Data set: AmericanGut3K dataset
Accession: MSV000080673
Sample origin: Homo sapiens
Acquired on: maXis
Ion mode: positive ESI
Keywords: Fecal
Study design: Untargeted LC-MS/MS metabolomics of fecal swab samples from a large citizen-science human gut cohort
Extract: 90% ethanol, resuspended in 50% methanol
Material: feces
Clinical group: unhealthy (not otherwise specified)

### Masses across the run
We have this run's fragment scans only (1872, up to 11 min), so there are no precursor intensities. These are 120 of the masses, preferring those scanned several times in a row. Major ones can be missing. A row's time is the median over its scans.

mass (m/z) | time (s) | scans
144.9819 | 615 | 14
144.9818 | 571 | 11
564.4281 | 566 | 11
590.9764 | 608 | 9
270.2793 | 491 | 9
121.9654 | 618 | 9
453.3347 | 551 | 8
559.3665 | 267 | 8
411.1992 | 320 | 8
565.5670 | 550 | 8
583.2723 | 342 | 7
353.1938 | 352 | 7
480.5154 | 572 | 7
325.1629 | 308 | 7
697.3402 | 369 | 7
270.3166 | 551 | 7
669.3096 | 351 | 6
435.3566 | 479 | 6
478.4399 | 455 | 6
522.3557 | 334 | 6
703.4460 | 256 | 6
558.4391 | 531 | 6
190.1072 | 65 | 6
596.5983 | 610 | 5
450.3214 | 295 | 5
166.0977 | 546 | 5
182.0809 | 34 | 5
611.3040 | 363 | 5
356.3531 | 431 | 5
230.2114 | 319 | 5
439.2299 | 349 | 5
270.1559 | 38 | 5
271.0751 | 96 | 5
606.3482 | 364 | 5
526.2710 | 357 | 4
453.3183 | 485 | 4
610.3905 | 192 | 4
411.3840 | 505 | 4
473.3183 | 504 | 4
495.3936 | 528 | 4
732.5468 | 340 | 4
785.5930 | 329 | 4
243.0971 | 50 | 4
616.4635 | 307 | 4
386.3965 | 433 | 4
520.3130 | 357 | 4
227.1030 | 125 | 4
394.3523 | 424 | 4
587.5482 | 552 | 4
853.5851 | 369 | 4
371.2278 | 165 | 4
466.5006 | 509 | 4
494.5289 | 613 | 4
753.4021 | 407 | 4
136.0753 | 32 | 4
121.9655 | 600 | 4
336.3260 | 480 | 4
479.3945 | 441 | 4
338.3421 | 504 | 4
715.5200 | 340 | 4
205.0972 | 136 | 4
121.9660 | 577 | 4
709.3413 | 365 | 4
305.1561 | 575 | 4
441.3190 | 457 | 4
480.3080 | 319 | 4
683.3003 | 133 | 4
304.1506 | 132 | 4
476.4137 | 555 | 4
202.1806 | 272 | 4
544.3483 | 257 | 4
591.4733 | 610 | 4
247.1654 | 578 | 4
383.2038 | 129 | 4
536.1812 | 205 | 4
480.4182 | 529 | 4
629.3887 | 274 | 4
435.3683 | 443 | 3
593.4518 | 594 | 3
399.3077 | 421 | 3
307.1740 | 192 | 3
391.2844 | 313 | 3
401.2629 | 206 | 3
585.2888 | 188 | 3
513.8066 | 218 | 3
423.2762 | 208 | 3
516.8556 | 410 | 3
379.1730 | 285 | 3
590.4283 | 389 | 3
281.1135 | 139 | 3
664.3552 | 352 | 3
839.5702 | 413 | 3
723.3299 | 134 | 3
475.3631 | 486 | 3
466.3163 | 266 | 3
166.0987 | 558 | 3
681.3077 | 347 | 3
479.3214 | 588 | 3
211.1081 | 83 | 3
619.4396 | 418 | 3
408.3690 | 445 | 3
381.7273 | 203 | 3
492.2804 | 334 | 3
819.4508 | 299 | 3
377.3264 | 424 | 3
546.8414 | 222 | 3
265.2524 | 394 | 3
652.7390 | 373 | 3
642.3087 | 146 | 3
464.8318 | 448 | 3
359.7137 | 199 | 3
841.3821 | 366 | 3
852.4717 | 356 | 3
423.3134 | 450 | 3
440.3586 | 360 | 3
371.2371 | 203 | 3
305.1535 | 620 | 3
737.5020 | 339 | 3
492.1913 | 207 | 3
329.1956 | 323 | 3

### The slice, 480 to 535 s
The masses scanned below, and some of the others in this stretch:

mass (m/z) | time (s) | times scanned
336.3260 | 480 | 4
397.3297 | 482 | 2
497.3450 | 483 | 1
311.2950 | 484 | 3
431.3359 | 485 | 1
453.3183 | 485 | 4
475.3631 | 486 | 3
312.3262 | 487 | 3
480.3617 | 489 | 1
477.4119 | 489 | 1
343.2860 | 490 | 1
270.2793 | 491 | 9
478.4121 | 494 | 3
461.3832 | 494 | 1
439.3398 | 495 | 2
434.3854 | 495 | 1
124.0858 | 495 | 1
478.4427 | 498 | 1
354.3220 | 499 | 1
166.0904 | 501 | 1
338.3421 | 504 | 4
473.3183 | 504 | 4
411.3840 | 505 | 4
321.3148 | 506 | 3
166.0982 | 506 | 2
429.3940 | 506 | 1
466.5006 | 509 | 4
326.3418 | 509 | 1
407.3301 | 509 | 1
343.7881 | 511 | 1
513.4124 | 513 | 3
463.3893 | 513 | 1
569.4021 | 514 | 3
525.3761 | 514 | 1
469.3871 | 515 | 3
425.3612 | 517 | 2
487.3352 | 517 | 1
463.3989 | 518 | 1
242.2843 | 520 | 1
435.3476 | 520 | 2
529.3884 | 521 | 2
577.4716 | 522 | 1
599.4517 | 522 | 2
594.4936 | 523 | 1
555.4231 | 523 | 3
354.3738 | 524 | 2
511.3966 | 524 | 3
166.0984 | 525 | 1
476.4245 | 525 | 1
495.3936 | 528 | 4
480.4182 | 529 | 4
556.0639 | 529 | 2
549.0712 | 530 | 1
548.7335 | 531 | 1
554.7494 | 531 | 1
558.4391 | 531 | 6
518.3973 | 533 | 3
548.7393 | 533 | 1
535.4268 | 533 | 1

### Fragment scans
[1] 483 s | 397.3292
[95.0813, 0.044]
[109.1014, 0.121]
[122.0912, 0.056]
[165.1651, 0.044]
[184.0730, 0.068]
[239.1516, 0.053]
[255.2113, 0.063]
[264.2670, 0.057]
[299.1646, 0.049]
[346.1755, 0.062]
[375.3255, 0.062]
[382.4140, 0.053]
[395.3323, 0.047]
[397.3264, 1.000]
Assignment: Low-mass fragments fit 109.1014 C8H13+.

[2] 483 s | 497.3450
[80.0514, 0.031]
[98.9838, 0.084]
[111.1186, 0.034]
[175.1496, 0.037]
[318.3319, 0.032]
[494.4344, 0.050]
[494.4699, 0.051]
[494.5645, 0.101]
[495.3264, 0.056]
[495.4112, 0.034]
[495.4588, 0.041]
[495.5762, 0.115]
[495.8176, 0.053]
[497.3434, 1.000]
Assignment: Unknown.

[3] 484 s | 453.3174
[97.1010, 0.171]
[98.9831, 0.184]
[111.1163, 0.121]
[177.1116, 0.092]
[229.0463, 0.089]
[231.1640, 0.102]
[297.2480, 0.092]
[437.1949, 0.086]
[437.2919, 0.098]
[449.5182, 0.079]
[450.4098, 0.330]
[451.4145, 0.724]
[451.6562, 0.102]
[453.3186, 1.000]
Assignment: Ion formula probably C24H46NaO6+. A better scan would help confirm this.

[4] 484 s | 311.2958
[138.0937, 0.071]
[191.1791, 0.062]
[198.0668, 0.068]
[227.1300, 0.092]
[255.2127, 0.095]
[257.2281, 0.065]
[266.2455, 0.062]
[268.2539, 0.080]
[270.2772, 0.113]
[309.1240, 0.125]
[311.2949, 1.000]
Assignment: Ion formula probably C20H39O2+. A better scan would help confirm this.

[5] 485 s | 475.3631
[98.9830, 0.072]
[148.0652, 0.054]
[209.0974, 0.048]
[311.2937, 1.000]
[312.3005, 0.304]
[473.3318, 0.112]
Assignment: [M+H]+ of C26H50O7; a weak lead is 2-[2-[2-(2-octadecanoyloxyethoxy)ethoxy]ethoxy]acetic acid, CCCCCCCCCCCCCCCCCC(=O)OCCOCCOCCOCC(=O)O or something close to it.
Peaks:
- m/z 311.2937 C20H39O2+ (loss of C6H12O5)

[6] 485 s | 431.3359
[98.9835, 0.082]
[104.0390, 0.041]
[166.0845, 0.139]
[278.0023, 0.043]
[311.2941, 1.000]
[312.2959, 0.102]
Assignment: [M+H]+ of C24H46O6; a weak lead is 2-[2-(2-octadecanoyloxyethoxy)ethoxy]acetic acid, CCCCCCCCCCCCCCCCCC(=O)OCCOCCOCC(=O)O or something close to it.
Peaks:
- m/z 311.2941 C20H39O2+ (loss of C4H8O4)

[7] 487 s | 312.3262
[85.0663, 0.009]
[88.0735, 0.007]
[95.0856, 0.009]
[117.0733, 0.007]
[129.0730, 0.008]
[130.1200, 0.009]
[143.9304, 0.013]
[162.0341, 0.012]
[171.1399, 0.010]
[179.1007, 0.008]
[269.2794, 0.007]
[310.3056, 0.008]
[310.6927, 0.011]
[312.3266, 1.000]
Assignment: Ion formula probably C20H42NO+. A better scan would help confirm this.

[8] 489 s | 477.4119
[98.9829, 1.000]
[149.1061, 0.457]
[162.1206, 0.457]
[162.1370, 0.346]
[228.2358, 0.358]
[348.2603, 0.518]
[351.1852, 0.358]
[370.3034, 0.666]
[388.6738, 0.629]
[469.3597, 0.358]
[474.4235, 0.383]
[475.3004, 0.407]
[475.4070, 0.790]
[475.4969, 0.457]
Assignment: Unknown.

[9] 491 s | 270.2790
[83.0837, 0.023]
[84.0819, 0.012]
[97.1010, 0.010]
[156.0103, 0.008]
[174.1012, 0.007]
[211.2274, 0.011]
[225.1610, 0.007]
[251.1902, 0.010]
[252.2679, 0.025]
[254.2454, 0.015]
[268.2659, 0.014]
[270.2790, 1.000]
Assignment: Ion formula probably C17H36NO+. A better scan would help confirm this.

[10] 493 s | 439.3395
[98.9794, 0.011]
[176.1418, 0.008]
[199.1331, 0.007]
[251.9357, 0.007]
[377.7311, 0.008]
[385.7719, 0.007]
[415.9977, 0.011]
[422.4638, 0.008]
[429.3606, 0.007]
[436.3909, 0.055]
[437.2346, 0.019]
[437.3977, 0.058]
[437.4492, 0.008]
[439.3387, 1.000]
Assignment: Ion formula probably C24H48NaO5+. Another ion of the same compound would help confirm this.

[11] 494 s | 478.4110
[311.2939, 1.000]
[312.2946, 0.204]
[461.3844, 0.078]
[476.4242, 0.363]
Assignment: Ion formula probably C26H56NO6+. A better scan would help confirm this. Some main peaks are unassigned, so the spectrum may be mixed.

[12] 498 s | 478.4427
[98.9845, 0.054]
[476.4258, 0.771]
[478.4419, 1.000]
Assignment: Tentative formulas, best first: C34H56N+ 0.19.

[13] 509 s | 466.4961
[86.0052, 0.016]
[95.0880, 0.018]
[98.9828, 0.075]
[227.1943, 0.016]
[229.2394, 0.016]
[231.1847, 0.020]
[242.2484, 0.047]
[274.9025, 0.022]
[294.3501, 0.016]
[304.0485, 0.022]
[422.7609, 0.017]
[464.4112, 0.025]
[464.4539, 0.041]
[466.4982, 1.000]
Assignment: Ion formula probably C31H64NO+. A better scan would help confirm this.

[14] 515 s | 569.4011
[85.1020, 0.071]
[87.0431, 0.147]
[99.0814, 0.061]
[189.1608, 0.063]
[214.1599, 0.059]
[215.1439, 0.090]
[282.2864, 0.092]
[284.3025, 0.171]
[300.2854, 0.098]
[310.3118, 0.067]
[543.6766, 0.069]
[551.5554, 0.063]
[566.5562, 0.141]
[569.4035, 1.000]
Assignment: Ion formula probably C30H58NaO8+. A better scan would help confirm this.

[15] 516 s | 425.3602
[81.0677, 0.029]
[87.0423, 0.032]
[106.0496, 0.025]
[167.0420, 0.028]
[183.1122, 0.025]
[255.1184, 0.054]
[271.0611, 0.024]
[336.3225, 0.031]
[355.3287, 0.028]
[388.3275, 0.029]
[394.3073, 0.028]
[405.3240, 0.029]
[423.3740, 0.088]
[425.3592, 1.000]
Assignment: Ion formula probably C26H49O4+. A better scan would help confirm this.

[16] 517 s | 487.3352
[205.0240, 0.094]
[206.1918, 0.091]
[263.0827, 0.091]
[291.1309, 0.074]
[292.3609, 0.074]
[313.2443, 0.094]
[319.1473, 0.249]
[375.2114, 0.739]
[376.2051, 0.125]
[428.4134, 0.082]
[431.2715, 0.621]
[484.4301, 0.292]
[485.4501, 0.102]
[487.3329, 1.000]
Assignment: Composition C30H48O3P+; not identified further. A better scan would help confirm this.

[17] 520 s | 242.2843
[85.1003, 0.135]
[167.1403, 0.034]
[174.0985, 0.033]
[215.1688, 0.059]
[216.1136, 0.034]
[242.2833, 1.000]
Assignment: Composition C16H36N+; not identified further.

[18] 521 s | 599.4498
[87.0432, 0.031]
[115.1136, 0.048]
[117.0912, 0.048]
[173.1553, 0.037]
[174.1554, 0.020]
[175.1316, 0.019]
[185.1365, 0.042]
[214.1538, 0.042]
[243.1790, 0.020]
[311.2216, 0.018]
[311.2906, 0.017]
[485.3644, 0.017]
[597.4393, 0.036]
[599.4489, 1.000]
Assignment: Ion formula probably C32H64NaO8+. A better scan would help confirm this.

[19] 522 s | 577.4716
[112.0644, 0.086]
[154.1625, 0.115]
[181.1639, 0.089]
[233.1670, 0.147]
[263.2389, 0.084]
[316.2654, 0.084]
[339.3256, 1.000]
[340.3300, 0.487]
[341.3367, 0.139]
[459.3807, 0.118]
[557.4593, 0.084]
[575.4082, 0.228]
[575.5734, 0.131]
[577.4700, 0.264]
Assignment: Ion formula probably C38H61N2O2+. A better scan would help confirm this.

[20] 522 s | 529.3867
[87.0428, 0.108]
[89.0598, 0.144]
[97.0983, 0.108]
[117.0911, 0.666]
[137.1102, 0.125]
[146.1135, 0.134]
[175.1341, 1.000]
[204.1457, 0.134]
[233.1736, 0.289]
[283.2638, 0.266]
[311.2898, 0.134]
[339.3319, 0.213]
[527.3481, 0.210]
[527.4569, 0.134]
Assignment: Ion formula probably C33H53O5+. A better scan would help confirm this.

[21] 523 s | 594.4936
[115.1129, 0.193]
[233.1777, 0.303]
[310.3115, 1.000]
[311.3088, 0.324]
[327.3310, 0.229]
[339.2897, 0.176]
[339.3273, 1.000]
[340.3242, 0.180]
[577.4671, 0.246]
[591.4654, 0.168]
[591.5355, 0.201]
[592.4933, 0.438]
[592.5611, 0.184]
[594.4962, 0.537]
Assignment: Ion formula probably C32H68NO8+. A better scan would help confirm this.

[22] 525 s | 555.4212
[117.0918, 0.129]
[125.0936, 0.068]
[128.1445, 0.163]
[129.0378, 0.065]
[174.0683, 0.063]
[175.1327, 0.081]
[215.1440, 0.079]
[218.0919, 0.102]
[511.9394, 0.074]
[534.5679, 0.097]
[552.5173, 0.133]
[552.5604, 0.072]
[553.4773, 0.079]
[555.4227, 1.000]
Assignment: Ion formula probably C30H60NaO7+. A better scan would help confirm this.

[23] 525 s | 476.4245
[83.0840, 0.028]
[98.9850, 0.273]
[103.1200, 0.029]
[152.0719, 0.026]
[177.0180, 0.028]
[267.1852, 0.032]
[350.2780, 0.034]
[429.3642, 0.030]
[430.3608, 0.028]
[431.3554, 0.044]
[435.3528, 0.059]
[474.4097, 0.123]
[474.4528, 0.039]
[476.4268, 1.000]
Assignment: No annotation.

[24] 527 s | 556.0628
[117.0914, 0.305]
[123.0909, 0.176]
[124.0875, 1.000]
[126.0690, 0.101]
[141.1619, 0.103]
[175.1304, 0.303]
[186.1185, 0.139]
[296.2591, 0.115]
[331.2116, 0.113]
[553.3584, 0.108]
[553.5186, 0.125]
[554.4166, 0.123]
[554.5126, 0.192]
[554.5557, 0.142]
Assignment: Low-mass fragments fit 123.0909 C7H11N2+, 117.0914 C6H13O2+.

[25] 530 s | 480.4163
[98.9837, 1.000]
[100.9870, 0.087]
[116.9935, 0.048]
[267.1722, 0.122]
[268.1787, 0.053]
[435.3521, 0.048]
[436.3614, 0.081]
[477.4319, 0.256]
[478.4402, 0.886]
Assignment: Ion formula probably C26H59NO4P+. A better scan would help confirm this.

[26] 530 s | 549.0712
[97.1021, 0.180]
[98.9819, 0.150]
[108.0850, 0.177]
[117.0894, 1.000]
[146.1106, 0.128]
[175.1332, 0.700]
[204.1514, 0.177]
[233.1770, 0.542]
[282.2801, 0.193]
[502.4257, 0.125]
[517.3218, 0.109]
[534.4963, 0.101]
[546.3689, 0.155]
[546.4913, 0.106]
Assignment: Unknown.

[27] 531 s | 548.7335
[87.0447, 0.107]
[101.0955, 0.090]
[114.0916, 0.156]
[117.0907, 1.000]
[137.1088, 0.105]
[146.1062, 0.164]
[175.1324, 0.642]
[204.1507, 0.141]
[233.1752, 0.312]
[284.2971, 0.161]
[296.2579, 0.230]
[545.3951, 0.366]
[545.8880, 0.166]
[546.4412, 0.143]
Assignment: Low-mass fragments fit 114.0916 C6H12NO+, 87.0447 C4H7O2+.

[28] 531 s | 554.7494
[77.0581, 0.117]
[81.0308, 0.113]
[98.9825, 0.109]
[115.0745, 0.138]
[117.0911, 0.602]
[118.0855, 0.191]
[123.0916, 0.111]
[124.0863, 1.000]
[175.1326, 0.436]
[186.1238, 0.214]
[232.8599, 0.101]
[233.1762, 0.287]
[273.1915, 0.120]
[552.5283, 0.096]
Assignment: Low-mass fragments fit 124.0863 C6H10N3+, 123.0916 C7H11N2+, 118.0855 C5H12NO2+, 117.0911 C6H13O2+.

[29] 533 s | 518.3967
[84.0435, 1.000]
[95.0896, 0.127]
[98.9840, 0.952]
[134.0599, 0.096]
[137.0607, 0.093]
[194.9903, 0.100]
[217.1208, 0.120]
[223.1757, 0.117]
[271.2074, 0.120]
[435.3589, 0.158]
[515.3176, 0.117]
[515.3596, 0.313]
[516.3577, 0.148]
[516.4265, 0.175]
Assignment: Ion formula probably C33H53NNaO2+. Another ion of the same compound would help confirm this.
Peaks:
- m/z 84.0435 C4H6NO+
- m/z 134.0599 C8H8NO+

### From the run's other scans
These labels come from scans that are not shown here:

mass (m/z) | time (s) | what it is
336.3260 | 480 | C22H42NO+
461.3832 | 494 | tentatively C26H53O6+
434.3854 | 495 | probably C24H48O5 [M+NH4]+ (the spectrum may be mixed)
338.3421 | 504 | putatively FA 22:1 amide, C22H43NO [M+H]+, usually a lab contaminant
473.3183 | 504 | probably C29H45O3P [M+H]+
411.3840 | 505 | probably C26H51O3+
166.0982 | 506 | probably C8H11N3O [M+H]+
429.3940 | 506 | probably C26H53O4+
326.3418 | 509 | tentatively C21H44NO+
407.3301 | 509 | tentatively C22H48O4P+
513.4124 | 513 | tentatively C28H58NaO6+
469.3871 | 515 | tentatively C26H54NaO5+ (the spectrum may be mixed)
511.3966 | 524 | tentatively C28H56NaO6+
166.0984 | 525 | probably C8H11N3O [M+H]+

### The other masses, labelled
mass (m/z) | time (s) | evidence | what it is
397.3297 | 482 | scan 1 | unknown
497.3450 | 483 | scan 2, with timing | probably [M+Na]+ of the molecule that gives 475.3631 (C26H50O7), usually a lab contaminant
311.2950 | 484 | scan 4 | tentatively C20H39O2+
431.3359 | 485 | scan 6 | tentatively 2-[2-(2-octadecanoyloxyethoxy)ethoxy]acetic acid or an isomer, C24H46O6 [M+H]+, usually a lab contaminant
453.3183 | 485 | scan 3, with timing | probably [M+Na]+ of the molecule that gives 431.3359 (C24H46O6), usually a lab contaminant
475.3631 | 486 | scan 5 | tentatively 2-[2-[2-(2-octadecanoyloxyethoxy)ethoxy]ethoxy]acetic acid or an isomer, C26H50O7 [M+H]+, usually a lab contaminant
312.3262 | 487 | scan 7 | tentatively C20H42NO+
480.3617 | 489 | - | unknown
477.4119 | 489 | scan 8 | unknown
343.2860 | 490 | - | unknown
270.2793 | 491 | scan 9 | tentatively C17H36NO+
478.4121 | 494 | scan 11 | tentatively C26H56NO6+ (the spectrum may be mixed)
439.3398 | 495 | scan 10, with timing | probably [M+Na]+ of the molecule that gives 434.3854 (C24H48O5)
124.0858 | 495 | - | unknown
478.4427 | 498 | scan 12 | unknown
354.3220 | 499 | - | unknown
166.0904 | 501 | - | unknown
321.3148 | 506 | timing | probably [M+H-NH3]+ of the molecule that gives 338.3421 (putatively FA 22:1 amide), usually a lab contaminant
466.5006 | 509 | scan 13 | tentatively C31H64NO+
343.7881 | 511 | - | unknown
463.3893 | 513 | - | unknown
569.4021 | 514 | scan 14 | tentatively C30H58NaO8+
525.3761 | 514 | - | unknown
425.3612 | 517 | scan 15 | tentatively C26H49O4+
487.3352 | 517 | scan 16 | probably C30H48O3P+
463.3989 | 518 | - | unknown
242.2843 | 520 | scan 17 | probably C16H36N+
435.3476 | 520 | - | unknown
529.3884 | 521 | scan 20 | tentatively C33H53O5+
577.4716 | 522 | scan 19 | tentatively C38H61N2O2+
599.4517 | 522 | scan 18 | tentatively C32H64NaO8+
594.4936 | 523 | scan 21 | tentatively C32H68NO8+
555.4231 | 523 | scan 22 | tentatively C30H60NaO7+
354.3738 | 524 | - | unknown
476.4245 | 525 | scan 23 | unknown
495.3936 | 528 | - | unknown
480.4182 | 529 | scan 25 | tentatively C26H59NO4P+
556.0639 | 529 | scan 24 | unknown
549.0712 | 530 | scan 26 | unknown
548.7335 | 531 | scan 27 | unknown
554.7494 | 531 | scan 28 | unknown
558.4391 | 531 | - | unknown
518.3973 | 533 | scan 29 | tentatively C33H53NNaO2+
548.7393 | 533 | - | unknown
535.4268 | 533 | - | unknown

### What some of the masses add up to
- At 485 s, 2 masses probably come from one molecule, tentatively 2-[2-(2-octadecanoyloxyethoxy)ethoxy]acetic acid or an isomer (C24H46O6), usually a lab contaminant: 431.3359 [M+H]+ and 453.3183 [M+Na]+.
- At 486 s, 2 masses probably come from one molecule, tentatively 2-[2-[2-(2-octadecanoyloxyethoxy)ethoxy]ethoxy]acetic acid or an isomer (C26H50O7), usually a lab contaminant: 475.3631 [M+H]+ and 497.3450 [M+Na]+.
- At 495 s, 2 masses probably come from one molecule, C24H48O5: 434.3854 [M+NH4]+ and 439.3398 [M+Na]+.
- At 504 s, 2 masses probably come from one molecule, putatively FA 22:1 amide (C22H43NO), usually a lab contaminant: 338.3421 [M+H]+ and 321.3148 [M+H-NH3]+.